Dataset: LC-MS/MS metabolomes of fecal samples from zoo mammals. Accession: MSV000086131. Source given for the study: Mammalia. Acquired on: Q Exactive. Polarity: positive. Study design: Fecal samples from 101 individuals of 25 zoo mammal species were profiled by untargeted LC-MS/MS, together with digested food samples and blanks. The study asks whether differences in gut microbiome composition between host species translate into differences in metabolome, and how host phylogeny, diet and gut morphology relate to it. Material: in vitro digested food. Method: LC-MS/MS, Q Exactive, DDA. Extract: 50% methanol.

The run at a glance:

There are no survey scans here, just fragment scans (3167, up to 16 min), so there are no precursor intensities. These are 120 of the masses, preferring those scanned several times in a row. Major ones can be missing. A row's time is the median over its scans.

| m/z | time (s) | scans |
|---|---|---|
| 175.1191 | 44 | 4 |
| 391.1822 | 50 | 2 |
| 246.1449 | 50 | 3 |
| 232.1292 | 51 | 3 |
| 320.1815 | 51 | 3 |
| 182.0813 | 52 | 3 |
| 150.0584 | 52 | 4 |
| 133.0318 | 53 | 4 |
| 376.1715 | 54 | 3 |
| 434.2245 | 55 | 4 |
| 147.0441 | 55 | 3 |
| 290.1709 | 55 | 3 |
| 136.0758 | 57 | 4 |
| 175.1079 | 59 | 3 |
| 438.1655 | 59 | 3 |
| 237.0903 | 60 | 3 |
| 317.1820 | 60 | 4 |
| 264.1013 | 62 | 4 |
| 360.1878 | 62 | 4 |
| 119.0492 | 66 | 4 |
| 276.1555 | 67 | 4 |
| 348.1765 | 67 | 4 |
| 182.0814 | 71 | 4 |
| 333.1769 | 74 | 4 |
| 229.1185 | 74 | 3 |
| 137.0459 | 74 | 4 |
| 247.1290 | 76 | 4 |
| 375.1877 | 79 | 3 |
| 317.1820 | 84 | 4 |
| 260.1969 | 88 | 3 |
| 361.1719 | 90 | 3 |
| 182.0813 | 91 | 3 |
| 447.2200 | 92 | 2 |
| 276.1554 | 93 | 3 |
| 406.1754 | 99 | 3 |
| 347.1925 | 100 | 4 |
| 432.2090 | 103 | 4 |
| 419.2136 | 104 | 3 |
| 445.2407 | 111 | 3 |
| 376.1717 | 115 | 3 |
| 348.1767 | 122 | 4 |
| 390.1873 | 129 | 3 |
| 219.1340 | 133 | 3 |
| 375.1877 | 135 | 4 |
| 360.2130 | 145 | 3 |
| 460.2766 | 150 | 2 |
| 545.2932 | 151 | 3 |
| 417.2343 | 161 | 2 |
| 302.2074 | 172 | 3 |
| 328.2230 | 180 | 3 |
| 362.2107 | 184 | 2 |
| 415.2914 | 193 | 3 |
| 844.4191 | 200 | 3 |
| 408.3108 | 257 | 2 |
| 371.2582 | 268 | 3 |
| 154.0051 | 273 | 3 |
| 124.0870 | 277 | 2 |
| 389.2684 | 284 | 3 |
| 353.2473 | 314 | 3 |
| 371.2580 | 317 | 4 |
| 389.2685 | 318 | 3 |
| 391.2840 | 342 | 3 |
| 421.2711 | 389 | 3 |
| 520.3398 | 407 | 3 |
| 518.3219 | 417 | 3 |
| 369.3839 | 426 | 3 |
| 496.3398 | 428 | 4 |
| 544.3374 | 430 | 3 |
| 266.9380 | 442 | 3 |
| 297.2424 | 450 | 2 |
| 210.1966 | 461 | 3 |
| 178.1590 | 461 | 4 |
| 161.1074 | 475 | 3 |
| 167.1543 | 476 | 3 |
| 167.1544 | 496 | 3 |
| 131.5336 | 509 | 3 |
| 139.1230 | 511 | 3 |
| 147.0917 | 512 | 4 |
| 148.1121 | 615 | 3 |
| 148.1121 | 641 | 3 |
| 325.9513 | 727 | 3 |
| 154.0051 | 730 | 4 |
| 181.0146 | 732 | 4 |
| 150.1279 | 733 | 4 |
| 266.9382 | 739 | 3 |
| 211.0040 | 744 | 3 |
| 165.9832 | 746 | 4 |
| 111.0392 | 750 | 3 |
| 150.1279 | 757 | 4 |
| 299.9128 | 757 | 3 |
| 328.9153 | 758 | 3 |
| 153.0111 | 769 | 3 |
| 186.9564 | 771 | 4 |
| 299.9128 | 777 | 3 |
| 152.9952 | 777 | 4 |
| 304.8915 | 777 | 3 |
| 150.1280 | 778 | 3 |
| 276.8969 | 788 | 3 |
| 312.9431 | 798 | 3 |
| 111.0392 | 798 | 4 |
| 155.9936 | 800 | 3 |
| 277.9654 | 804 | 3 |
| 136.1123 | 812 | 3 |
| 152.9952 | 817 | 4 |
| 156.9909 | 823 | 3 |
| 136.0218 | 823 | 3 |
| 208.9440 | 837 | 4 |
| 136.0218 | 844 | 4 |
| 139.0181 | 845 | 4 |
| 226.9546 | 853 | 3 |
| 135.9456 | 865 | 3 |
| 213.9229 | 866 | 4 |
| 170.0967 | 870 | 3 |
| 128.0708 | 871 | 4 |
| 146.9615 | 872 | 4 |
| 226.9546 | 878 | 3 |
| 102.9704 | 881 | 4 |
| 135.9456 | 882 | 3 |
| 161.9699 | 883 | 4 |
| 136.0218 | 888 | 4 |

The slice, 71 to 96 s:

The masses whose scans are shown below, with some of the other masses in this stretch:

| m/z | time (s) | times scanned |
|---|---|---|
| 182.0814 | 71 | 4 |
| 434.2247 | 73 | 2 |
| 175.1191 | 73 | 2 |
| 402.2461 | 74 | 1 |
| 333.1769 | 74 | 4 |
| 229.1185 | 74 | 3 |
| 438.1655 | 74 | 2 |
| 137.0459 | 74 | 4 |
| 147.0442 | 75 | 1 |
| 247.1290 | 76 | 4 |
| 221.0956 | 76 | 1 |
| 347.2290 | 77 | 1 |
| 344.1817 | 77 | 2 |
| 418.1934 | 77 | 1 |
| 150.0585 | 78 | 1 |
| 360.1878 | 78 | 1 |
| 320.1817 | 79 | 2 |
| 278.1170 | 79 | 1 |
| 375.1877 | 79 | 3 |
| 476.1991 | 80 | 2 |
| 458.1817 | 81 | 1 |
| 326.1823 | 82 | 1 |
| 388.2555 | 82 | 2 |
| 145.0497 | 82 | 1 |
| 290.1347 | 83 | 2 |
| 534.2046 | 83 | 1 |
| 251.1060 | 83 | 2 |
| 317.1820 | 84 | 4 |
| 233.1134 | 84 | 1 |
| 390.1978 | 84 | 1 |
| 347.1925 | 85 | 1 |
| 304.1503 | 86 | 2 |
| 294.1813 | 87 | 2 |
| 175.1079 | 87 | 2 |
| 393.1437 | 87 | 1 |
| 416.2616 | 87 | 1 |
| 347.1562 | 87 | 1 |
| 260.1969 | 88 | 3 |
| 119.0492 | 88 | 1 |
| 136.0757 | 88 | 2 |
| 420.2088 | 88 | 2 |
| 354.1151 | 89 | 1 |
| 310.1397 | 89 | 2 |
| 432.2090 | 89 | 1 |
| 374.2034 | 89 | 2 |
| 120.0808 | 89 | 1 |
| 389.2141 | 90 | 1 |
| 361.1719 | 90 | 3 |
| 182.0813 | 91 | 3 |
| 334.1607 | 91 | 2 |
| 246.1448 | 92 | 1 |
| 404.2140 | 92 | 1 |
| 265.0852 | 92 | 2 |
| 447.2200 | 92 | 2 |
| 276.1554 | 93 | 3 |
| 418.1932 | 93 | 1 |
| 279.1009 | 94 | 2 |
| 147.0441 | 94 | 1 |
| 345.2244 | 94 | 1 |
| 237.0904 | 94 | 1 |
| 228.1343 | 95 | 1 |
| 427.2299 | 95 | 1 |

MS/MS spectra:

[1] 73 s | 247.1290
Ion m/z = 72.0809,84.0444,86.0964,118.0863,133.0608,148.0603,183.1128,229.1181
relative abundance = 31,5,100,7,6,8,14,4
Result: Fragment formulas: 148.0603 C5H10NO4+, 118.0863 C5H12NO2+, 86.0964 C5H12N+, 72.0809 C4H10N+. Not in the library, but it fragments like Leu-Glu (CC(C)CC(N)C(=O)NC(CCC(=O)O)C(=O)O) offset by -14.0157 = -CH2. Likely C10H18N2O5, observed as [M+H]+. Reads as one CH2 fewer (demethylated form or lower homolog). The scaffold is a hypothesis.

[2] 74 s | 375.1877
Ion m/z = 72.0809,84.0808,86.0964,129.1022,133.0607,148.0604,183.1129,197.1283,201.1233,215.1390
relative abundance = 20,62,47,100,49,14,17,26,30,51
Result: Assigned ions: 215.1390 C10H19N2O3+, 201.1233 C9H17N2O3+, 133.0607 C4H9N2O3+, 129.1022 C6H13N2O+, 86.0964 C5H12N+, 84.0808 C5H10N+. [M+H]+ of C15H26N4O7; a weak lead is Leu-Asn-Glu, CC(C)CC(N)C(=O)NC(CC(N)=O)C(=O)NC(CCC(=O)O)C(=O)O or something close to it. (p = 0.50) Class: Polypeptides.

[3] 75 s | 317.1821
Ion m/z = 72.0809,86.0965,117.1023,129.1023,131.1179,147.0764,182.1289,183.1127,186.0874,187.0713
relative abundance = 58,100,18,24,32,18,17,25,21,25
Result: Peaks explained: 187.0713 C7H11N2O4+, 183.1127 C9H15N2O2+, 131.1179 C6H15N2O+, 129.1023 C6H13N2O+, 86.0965 C5H12N+, 72.0809 C4H10N+. Ion C13H25N4O5+, likely [M+H]+ of C13H24N4O5; structure open. (p = 0.98)

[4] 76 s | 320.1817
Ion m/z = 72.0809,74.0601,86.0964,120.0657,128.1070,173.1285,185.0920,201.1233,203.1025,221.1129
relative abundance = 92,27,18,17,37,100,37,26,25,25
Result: Peaks explained: 173.1285 C8H17N2O2+, 72.0809 C4H10N+. Ion C13H26N3O6+, likely [M+H]+ of C13H25N3O6; structure open. (p = 0.99). Class: Polypeptides.
Possible structures for C13H25N3O6 [M+H]+ (probability):
Val-Thr-Thr, CC(C)C(N)C(=O)NC(C(=O)NC(C(=O)O)C(C)O)C(C)O, p=0.48
something else, p=0.52

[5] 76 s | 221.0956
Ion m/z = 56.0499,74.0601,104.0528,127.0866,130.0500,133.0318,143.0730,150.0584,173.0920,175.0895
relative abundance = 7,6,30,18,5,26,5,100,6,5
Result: Fragment formulas: 150.0584 C5H12NO2S+, 133.0318 C5H9O2S+, 104.0528 C4H10NS+. Likely Alanyl-methionine, CSCCC(NC(=O)C(C)N)C(=O)O or a close isomer (C8H16N2O3S, [M+H]+). (p = 0.73) Class: Carboxylic acids and derivatives.

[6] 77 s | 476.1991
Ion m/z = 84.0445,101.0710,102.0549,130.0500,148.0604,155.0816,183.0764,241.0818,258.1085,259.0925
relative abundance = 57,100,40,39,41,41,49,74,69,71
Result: Low-mass fragments fit 155.0816 C7H11N2O2+, 148.0604 C5H10NO4+, 102.0549 C4H8NO2+, 101.0710 C4H9N2O+, 84.0445 C4H6NO+. Candidate ion formulas, none certain: C18H30N5O10+ 0.46.

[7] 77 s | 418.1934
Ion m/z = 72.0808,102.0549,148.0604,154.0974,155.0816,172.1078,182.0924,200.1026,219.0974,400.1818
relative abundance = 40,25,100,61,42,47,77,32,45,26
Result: Losses from the precursor: H2O to 400.1818. Fragments: 182.0924 C8H12N3O2+, 148.0604 C5H10NO4+. Ion C16H28N5O8+, likely [M+H]+ of C16H27N5O8; structure open. (p = 0.78).
Possible structures for C16H27N5O8 [M+H]+ (probability):
CC(N)C(=O)NC(CCC(N)=O)C(=O)NC(C)C(=O)NC(CCC(=O)O)C(=O)O (in silico), p=0.04
CC(NC(=O)C(CCC(=O)O)NC(=O)C(C)NC(=O)C(N)CCC(N)=O)C(=O)O (in silico), p=0.04
COC(=O)C(CC(=O)O)NC(=O)C(C)NC(=O)C(CCC(N)=O)NC(=O)C(C)N (in silico), p=0.03
something else, p=0.89

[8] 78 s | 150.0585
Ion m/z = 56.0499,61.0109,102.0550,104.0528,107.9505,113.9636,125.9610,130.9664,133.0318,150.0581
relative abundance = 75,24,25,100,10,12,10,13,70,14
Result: Neutral formula C5H11NO2S ([M+H]+); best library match Methionine, SMILES CSCCC(N)C(=O)O. (Carboxylic acids and derivatives)

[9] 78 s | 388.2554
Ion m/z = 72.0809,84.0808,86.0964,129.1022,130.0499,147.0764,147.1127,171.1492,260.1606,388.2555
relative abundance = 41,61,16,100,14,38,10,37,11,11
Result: Assigned product ions: 171.1492 C9H19N2O+, 147.0764 C5H11N2O3+, 129.1022 C6H13N2O+, 86.0964 C5H12N+, 84.0808 C5H10N+, 72.0809 C4H10N+. Ion C17H34N5O5+, likely [M+H]+ of C17H33N5O5; structure open. (p = 0.97). Class: Polypeptides.
Possible structures for C17H33N5O5 [M+H]+ (probability):
Lys-Leu-Gln, CC(C)CC(NC(=O)C(N)CCCCN)C(=O)NC(CCC(N)=O)C(=O)O, p=0.14
Lys-Ile-Gln, CCC(C)C(NC(=O)C(N)CCCCN)C(=O)NC(CCC(N)=O)C(=O)O, p=0.04
something else, p=0.82

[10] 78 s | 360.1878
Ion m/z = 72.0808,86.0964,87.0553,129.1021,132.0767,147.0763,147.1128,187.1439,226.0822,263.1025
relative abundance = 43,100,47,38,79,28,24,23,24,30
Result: Ion C14H26N5O6+, likely [M+H]+ of C14H25N5O6; structure open. (p = 0.99).
Possible structures for C14H25N5O6 [M+H]+ (probability):
Asn-Gln-Val, CC(C)C(NC(=O)C(CCC(N)=O)NC(=O)C(N)CC(N)=O)C(=O)O, p=0.49
something else, p=0.51

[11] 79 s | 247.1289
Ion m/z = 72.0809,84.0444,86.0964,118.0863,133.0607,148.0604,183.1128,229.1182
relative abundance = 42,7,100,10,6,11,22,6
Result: Peaks explained: 86.0964 C5H12N+, 72.0809 C4H10N+. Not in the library, but it fragments like Leu-Glu (CC(C)CC(N)C(=O)NC(CCC(=O)O)C(=O)O) offset by -14.0157 = -CH2. Formula C10H18N2O5, [M+H]+. The link is tentative.

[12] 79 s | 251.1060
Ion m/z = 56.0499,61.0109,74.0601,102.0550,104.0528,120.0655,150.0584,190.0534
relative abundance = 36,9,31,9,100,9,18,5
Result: C9H18N2O4S, [M+H]+: Thr-Met or an isomer (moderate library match). CSCCC(NC(=O)C(N)C(C)O)C(=O)O. Compound class: Organic acids and derivatives > Carboxylic acids and derivatives.

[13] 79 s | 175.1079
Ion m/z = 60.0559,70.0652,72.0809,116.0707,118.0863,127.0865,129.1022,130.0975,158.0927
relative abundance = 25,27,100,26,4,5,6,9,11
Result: Peaks explained: 72.0809 C4H10N+, 70.0652 C4H8N+. Ion C7H15N2O3+, likely [M+H]+ of C7H14N2O3; structure open. (p = 0.98). Class: Carboxylic acids and derivatives.
Possible structures for C7H14N2O3 [M+H]+ (probability):
Gly-Val, CC(C)C(NC(=O)CN)C(=O)O, p=0.50
something else, p=0.50

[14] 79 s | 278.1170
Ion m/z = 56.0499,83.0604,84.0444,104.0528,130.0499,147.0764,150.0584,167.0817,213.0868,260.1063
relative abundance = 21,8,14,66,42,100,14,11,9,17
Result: Assigned product ions: 147.0764 C5H11N2O3+, 130.0499 C5H8NO3+, 104.0528 C4H10NS+, 56.0499 C3H6N+. Ion C10H20N3O4S+, likely [M+H]+ of C10H19N3O4S; structure open. (p = 0.98). Class: Carboxylic acids and derivatives.
Possible structures for C10H19N3O4S [M+H]+ (probability):
Gln-Met, CSCCC(NC(=O)C(N)CCC(N)=O)C(=O)O, p=0.23
something else, p=0.77

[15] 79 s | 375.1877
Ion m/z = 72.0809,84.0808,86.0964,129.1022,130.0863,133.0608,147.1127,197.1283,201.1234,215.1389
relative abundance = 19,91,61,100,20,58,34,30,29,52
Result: Fragment formulas: 129.1022 C6H13N2O+, 84.0808 C5H10N+. [M+H]+ of C15H26N4O7; a weak lead is Leu-Asn-Glu, CC(C)CC(N)C(=O)NC(CC(N)=O)C(=O)NC(CCC(=O)O)C(=O)O or something close to it. (p = 0.50) Class: Polypeptides.

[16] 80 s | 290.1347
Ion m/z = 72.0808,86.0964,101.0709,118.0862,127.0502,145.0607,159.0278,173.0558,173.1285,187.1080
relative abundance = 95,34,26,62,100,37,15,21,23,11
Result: Fragment formulas: 127.0502 C5H7N2O2+, 118.0862 C5H12NO2+, 72.0808 C4H10N+. Ion C11H20N3O6+, likely [M+H]+ of C11H19N3O6; structure open. (p = 0.99).
Possible structures for C11H19N3O6 [M+H]+ (probability):
Gly-Asp-Val, CC(C)C(NC(=O)C(CC(=O)O)NC(=O)CN)C(=O)O, p=0.47
something else, p=0.53

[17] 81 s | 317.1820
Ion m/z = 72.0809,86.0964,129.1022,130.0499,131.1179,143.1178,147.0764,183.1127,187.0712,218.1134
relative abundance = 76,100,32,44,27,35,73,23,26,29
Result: Assigned ions: 147.0764 C5H11N2O3+, 130.0499 C5H8NO3+, 86.0964 C5H12N+, 72.0809 C4H10N+. Ion C13H25N4O5+, likely [M+H]+ of C13H24N4O5; structure open. (p = 0.92)

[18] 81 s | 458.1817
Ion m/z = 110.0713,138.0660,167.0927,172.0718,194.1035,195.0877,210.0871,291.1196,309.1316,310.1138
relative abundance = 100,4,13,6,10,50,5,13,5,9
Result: Fragments: 195.0877 C8H11N4O2+, 110.0713 C5H8N3+. Ion C17H28N7O6S+, likely [M+H]+ of C17H27N7O6S; structure open. (p = 0.83)

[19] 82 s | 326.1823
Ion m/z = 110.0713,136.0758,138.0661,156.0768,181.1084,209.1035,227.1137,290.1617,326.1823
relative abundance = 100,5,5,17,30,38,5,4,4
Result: Peaks explained: 209.1035 C9H13N4O2+, 181.1084 C8H13N4O+, 156.0768 C6H10N3O2+, 138.0661 C6H8N3O+, 136.0758 C8H10NO+, 110.0713 C5H8N3+. Ion C14H24N5O4+, likely [M+H]+ of C14H23N5O4; structure open. (p = 0.98). Class: Polypeptides.
Possible structures for C14H23N5O4 [M+H]+ (probability):
CC(NC(=O)C(N)Cc1cnc[nH]1)C(=O)NC(C(=O)O)C(C)C, p=0.45
something else, p=0.55

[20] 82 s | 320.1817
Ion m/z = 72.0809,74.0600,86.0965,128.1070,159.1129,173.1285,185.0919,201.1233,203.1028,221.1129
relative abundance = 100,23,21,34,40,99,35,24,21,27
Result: Fragment formulas: 221.1129 C8H17N2O5+, 185.0919 C8H13N2O3+, 173.1285 C8H17N2O2+, 159.1129 C7H15N2O2+, 128.1070 C7H14NO+, 72.0809 C4H10N+. Ion C13H26N3O6+, likely [M+H]+ of C13H25N3O6; structure open. (p = 0.97). Class: Polypeptides.
Possible structures for C13H25N3O6 [M+H]+ (probability):
Val-Thr-Thr, CC(C)C(N)C(=O)NC(C(=O)NC(C(=O)O)C(C)O)C(C)O, p=0.48
something else, p=0.52

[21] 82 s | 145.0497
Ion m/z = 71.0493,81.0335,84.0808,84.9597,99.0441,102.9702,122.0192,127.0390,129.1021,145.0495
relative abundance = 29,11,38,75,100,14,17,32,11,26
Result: Losses from the precursor: H2O to 127.0390, CH2O2 to 99.0441, CH2O2 + H2O to 81.0335, C2H2O3 to 71.0493. Low-mass fragments fit 127.0390 C6H7O3+, 99.0441 C5H7O2+, 81.0335 C5H5O+, 71.0493 C4H7O+.

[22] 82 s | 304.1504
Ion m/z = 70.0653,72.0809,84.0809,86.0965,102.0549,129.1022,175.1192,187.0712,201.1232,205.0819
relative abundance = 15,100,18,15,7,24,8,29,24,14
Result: Fragment formulas: 187.0712 C7H11N2O4+, 72.0809 C4H10N+. Ion C12H22N3O6+, likely [M+H]+ of C12H21N3O6; structure open. (p = 0.99).
Possible structures for C12H21N3O6 [M+H]+ (probability):
Val-Glu-Gly, CC(C)C(N)C(=O)NC(CCC(=O)O)C(=O)NCC(=O)O, p=0.13
something else, p=0.87

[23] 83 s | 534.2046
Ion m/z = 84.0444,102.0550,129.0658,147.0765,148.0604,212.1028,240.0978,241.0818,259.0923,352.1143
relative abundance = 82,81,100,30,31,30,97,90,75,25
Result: Fragments: 259.0923 C10H15N2O6+, 241.0818 C10H13N2O5+, 240.0978 C10H14N3O4+, 129.0658 C5H9N2O2+, 102.0550 C4H8NO2+, 84.0444 C4H6NO+. Ion formula probably C20H32N5O12+. (p = 0.58)

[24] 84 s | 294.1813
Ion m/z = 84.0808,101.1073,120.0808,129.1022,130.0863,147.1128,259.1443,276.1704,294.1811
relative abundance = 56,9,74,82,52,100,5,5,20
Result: Fragments: 147.1128 C6H15N2O2+, 129.1022 C6H13N2O+. Likely phenylalanyllysine, NCCCCC(NC(=O)C(N)Cc1ccccc1)C(=O)O or a close isomer (C15H23N3O3, [M+H]+). (p = 0.73) Class: Carboxylic acids and derivatives.

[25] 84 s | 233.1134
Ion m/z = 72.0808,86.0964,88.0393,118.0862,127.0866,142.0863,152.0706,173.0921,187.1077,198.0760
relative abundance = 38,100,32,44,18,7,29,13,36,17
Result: Assigned product ions: 187.1077 C8H15N2O3+, 118.0862 C5H12NO2+, 86.0964 C5H12N+, 72.0808 C4H10N+. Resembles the [M+H]+ spectrum of aspartylleucine (CC(C)CC(NC(=O)C(N)CC(=O)O)C(=O)O, m/z 247.1288); the precursor differs by -CH2. Formula C9H16N2O5, [M+H]+. Likely change: one CH2 fewer (demethylated form or lower homolog). The scaffold is a hypothesis.

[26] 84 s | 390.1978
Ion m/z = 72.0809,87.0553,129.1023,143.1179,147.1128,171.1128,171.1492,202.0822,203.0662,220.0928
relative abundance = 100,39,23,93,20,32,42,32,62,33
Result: Ion C15H28N5O7+, likely [M+H]+ of C15H27N5O7; structure open. A better scan would help confirm this. (p = 0.71)

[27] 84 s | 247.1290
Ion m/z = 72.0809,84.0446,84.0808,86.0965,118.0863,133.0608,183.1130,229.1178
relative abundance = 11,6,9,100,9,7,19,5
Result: Assigned ions: 183.1130 C9H15N2O2+, 86.0965 C5H12N+, 84.0808 C5H10N+, 72.0809 C4H10N+. Ion C10H19N2O5+, likely [M+H]+ of C10H18N2O5; structure open. (p = 0.98). Class: Carboxylic acids and derivatives.
Possible structures for C10H18N2O5 [M+H]+ (probability):
Ile-Asp, CCC(C)C(N)C(=O)NC(CC(=O)O)C(=O)O, p=0.14
Leu-Asp, CC(C)CC(N)C(=O)NC(CC(=O)O)C(=O)O, p=0.12
Asp-Ile, CCC(C)C(NC(=O)C(N)CC(=O)O)C(=O)O, p=0.03
something else, p=0.71

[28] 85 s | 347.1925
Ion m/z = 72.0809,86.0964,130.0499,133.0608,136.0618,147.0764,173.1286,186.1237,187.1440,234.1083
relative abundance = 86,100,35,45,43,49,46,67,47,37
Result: Fragments: 186.1237 C8H16N3O2+, 147.0764 C5H11N2O3+, 86.0964 C5H12N+, 72.0809 C4H10N+. Ion C14H27N4O6+, likely [M+H]+ of C14H26N4O6; structure open. (p = 0.95) Class: Polypeptides.

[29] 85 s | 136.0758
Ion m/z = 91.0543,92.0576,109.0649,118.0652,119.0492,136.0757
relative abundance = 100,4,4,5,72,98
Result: Fragment formulas: 119.0492 C8H7O+, 91.0543 C7H7+. The ion is C8H10NO+. Possibly formed in the source. (p = 1.00)

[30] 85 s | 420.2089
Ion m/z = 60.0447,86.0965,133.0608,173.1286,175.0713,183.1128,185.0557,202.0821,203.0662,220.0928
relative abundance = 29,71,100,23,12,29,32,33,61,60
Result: Peaks explained: 203.0662 C7H11N2O5+, 133.0608 C4H9N2O3+, 86.0965 C5H12N+. Ion C16H30N5O8+, likely [M+H]+ of C16H29N5O8; structure open. (p = 1.00). Class: Polypeptides.
Possible structures for C16H29N5O8 [M+H]+ (probability):
CC(C)CC(N)C(=O)NC(CO)C(=O)NC(CO)C(=O)NC(CC(N)=O)C(=O)O (in silico), p=0.15
CCC(C)C(N)C(=O)NC(CO)C(=O)NC(CO)C(=O)NC(CC(N)=O)C(=O)O (in silico), p=0.03
something else, p=0.82

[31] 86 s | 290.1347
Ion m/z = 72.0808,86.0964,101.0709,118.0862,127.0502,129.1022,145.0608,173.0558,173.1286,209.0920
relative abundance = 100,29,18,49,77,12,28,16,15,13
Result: Assigned ions: 145.0608 C5H9N2O3+, 127.0502 C5H7N2O2+, 118.0862 C5H12NO2+, 101.0709 C4H9N2O+, 86.0964 C5H12N+, 72.0808 C4H10N+. Ion C11H20N3O6+, likely [M+H]+ of C11H19N3O6; structure open. (p = 0.98).
Possible structures for C11H19N3O6 [M+H]+ (probability):
Gly-Asp-Val, CC(C)C(NC(=O)C(CC(=O)O)NC(=O)CN)C(=O)O, p=0.47
something else, p=0.53

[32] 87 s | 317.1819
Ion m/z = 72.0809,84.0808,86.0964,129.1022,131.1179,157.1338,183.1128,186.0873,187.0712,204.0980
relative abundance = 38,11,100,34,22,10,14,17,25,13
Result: Assigned ions: 187.0712 C7H11N2O4+, 129.1022 C6H13N2O+, 86.0964 C5H12N+, 72.0809 C4H10N+. Ion C13H25N4O5+, likely [M+H]+ of C13H24N4O5; structure open. (p = 0.98)

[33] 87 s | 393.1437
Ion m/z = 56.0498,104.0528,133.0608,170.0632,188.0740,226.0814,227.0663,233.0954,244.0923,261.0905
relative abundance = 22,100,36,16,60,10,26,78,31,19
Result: Fragment formulas: 233.0954 C9H17N2O3S+, 188.0740 C8H14NO2S+, 104.0528 C4H10NS+. Ion C14H25N4O7S+, likely [M+H]+ of C14H24N4O7S; structure open. (p = 0.99).
Possible structures for C14H24N4O7S [M+H]+ (probability):
Met-Glu-Asn, CSCCC(N)C(=O)NC(CCC(=O)O)C(=O)NC(CC(N)=O)C(=O)O, p=0.45
something else, p=0.55

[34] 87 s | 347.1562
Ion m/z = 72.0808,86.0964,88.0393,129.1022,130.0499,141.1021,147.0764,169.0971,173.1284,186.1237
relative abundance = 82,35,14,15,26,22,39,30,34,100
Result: Peaks explained: 186.1237 C8H16N3O2+, 173.1284 C8H17N2O2+, 169.0971 C8H13N2O2+, 147.0764 C5H11N2O3+, 86.0964 C5H12N+, 72.0808 C4H10N+. Ion C13H23N4O7+, likely [M+H]+ of C13H22N4O7; structure open. (p = 0.96)

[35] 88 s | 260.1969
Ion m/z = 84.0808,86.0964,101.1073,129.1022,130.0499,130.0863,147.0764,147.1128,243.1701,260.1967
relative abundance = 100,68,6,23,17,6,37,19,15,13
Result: Losses from the precursor: NH3 to 243.1701. Ion C12H26N3O3+, likely [M+H]+ of C12H25N3O3; structure open. (p = 1.00). Class: Carboxylic acids and derivatives.
Possible structures for C12H25N3O3 [M+H]+ (probability):
Lysyl-Isoleucine, CCC(C)C(NC(=O)C(N)CCCCN)C(=O)O, p=0.09
isoleucyl-lysine, CCC(C)C(N)C(=O)NC(CCCCN)C(=O)O, p=0.05
H-Lys-Leu-OH, CC(C)CC(NC(=O)C(N)CCCCN)C(=O)O, p=0.05
6-amino-2-(2-aminohexanoylamino)hexanoic acid, CCCCC(N)C(=O)NC(CCCCN)C(=O)O, p=0.03
something else, p=0.78

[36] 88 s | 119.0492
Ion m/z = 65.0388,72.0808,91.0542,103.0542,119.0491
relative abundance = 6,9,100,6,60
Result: Fragment formulas: 91.0542 C7H7+, 65.0388 C5H5+. The ion is C8H7O+. Possibly formed in the source. (p = 0.99)

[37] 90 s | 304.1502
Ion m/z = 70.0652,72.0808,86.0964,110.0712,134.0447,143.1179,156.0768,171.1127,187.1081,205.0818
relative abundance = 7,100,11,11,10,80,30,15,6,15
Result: Ion C12H22N3O6+, likely [M+H]+ of C12H21N3O6; structure open. (p = 1.00). Class: Polypeptides.
Possible structures for C12H21N3O6 [M+H]+ (probability):
Val-Ala-Asp, CC(NC(=O)C(N)C(C)C)C(=O)NC(CC(=O)O)C(=O)O, p=0.35
something else, p=0.65

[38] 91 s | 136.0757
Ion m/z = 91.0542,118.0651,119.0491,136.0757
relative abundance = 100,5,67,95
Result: Assigned ions: 119.0491 C8H7O+, 91.0542 C7H7+. The ion is C8H10NO+. Possibly formed in the source. (p = 1.00)

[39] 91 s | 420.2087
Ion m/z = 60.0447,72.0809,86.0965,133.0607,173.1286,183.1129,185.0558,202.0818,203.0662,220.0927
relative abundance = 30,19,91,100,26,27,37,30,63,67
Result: Ion C16H30N5O8+, likely [M+H]+ of C16H29N5O8; structure open. (p = 0.99). Class: Polypeptides.
Possible structures for C16H29N5O8 [M+H]+ (probability):
CC(C)CC(N)C(=O)NC(CO)C(=O)NC(CO)C(=O)NC(CC(N)=O)C(=O)O (in silico), p=0.15
CCC(C)C(N)C(=O)NC(CO)C(=O)NC(CO)C(=O)NC(CC(N)=O)C(=O)O (in silico), p=0.03
something else, p=0.82

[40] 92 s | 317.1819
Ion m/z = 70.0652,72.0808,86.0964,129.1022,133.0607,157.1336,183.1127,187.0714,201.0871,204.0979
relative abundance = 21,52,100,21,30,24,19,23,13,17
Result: Assigned product ions: 86.0964 C5H12N+, 72.0808 C4H10N+. Ion C13H25N4O5+, likely [M+H]+ of C13H24N4O5; structure open. (p = 0.97)

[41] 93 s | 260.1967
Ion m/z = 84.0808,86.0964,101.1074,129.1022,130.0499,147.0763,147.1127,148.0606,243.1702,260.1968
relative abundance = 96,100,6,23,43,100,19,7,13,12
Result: Losses from the precursor: NH3 to 243.1702. Peaks explained: 147.0763 C5H11N2O3+, 86.0964 C5H12N+. Ion C12H26N3O3+, likely [M+H]+ of C12H25N3O3; structure open. (p = 0.99). Class: Carboxylic acids and derivatives.
Possible structures for C12H25N3O3 [M+H]+ (probability):
Lysyl-Isoleucine, CCC(C)C(NC(=O)C(N)CCCCN)C(=O)O, p=0.09
isoleucyl-lysine, CCC(C)C(N)C(=O)NC(CCCCN)C(=O)O, p=0.05
H-Lys-Leu-OH, CC(C)CC(NC(=O)C(N)CCCCN)C(=O)O, p=0.05
6-amino-2-(2-aminohexanoylamino)hexanoic acid, CCCCC(N)C(=O)NC(CCCCN)C(=O)O, p=0.03
something else, p=0.78

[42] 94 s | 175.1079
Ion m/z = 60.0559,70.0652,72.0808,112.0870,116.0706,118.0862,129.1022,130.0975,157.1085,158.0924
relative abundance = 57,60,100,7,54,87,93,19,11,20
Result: Fragments: 129.1022 C6H13N2O+, 72.0808 C4H10N+. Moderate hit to Gly-Val, CC(C)C(NC(=O)CN)C(=O)O; C7H14N2O3 as [M+H]+. The formula is firmer than the structure. Belongs to Organic acids and derivatives / Carboxylic acids and derivatives.

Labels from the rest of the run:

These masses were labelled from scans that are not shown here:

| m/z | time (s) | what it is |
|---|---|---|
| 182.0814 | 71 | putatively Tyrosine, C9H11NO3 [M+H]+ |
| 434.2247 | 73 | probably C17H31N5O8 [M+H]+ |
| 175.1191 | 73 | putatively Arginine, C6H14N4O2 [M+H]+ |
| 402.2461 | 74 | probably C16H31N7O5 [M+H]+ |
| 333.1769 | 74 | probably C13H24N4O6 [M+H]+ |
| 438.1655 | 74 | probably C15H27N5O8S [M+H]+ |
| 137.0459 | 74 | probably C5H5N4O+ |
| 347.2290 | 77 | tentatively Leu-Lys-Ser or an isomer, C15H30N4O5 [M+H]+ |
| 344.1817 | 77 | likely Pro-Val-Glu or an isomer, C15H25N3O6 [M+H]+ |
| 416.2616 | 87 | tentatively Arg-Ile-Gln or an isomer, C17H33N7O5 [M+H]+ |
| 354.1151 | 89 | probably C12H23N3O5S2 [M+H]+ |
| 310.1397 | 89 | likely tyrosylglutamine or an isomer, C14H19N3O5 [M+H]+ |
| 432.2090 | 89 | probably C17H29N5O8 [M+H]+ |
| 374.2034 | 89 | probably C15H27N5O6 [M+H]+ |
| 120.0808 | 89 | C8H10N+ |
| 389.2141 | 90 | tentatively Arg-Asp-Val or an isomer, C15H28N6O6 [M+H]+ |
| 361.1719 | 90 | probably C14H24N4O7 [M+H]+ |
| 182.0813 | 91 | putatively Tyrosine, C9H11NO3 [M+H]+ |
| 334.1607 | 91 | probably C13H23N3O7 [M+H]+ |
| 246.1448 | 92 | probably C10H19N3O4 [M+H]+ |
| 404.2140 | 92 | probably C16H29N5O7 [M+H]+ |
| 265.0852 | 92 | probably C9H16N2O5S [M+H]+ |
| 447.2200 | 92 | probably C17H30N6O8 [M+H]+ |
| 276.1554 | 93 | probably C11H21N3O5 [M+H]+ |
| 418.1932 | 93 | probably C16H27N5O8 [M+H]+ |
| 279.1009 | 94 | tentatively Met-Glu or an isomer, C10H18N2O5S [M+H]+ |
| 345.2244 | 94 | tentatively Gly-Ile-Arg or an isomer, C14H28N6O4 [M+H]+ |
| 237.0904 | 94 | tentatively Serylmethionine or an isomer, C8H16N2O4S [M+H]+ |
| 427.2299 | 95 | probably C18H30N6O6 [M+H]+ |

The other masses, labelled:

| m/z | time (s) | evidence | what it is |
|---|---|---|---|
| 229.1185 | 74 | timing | probably [M+H-H2O]+ of the molecule that gives 247.1290 (C10H18N2O5) |
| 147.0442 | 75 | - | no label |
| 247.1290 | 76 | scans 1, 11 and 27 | probably C10H18N2O5 [M+H]+ |
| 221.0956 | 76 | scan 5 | likely Alanyl-methionine or an isomer, C8H16N2O3S [M+H]+ |
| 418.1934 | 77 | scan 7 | probably C16H27N5O8 [M+H]+ |
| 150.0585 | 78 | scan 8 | putatively Methionine, C5H11NO2S [M+H]+ |
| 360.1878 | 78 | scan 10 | probably C14H25N5O6 [M+H]+ |
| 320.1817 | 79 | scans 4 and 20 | probably C13H25N3O6 [M+H]+ |
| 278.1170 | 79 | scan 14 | probably C10H19N3O4S [M+H]+ |
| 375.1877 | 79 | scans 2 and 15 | tentatively Leu-Asn-Glu or an isomer, C15H26N4O7 [M+H]+ |
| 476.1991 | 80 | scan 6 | no label |
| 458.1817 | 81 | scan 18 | probably C17H27N7O6S [M+H]+ |
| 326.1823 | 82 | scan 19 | probably C14H23N5O4 [M+H]+ |
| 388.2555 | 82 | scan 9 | probably C17H33N5O5 [M+H]+ |
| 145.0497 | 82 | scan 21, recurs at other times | no label (perhaps background, or a peak's tail) |
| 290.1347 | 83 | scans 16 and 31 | probably C11H19N3O6 [M+H]+ |
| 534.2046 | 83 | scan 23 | tentatively C20H32N5O12+ |
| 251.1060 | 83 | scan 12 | tentatively Thr-Met or an isomer, C9H18N2O4S [M+H]+ |
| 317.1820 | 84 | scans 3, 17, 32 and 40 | probably C13H24N4O5 [M+H]+ |
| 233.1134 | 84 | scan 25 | probably C9H16N2O5 [M+H]+ |
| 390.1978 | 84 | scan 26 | probably C15H27N5O7 [M+H]+ |
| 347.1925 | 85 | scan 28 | probably C14H26N4O6 [M+H]+ |
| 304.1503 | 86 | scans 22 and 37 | probably C12H21N3O6 [M+H]+ |
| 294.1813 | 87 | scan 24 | likely phenylalanyllysine or an isomer, C15H23N3O3 [M+H]+ |
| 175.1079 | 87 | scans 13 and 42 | tentatively Gly-Val or an isomer, C7H14N2O3 [M+H]+ |
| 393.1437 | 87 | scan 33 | probably C14H24N4O7S [M+H]+ |
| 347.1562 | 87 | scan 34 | probably C13H22N4O7 [M+H]+ |
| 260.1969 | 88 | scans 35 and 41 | probably C12H25N3O3 [M+H]+ |
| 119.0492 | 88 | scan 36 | C8H7O+ |
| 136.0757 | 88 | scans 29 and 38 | C8H10NO+ |
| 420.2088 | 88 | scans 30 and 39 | probably C16H29N5O8 [M+H]+ |
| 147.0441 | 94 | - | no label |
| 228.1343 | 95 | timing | probably [M+H-H2O]+ of the molecule that gives 246.1448 (C10H19N3O4) |

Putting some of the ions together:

- At 76 s, 2 masses probably come from one molecule, C10H18N2O5: 247.1290 [M+H]+ and 229.1185 [M+H-H2O]+.
- At 92 s, 2 masses probably come from one molecule, C10H19N3O4: 246.1448 [M+H]+ and 228.1343 [M+H-H2O]+.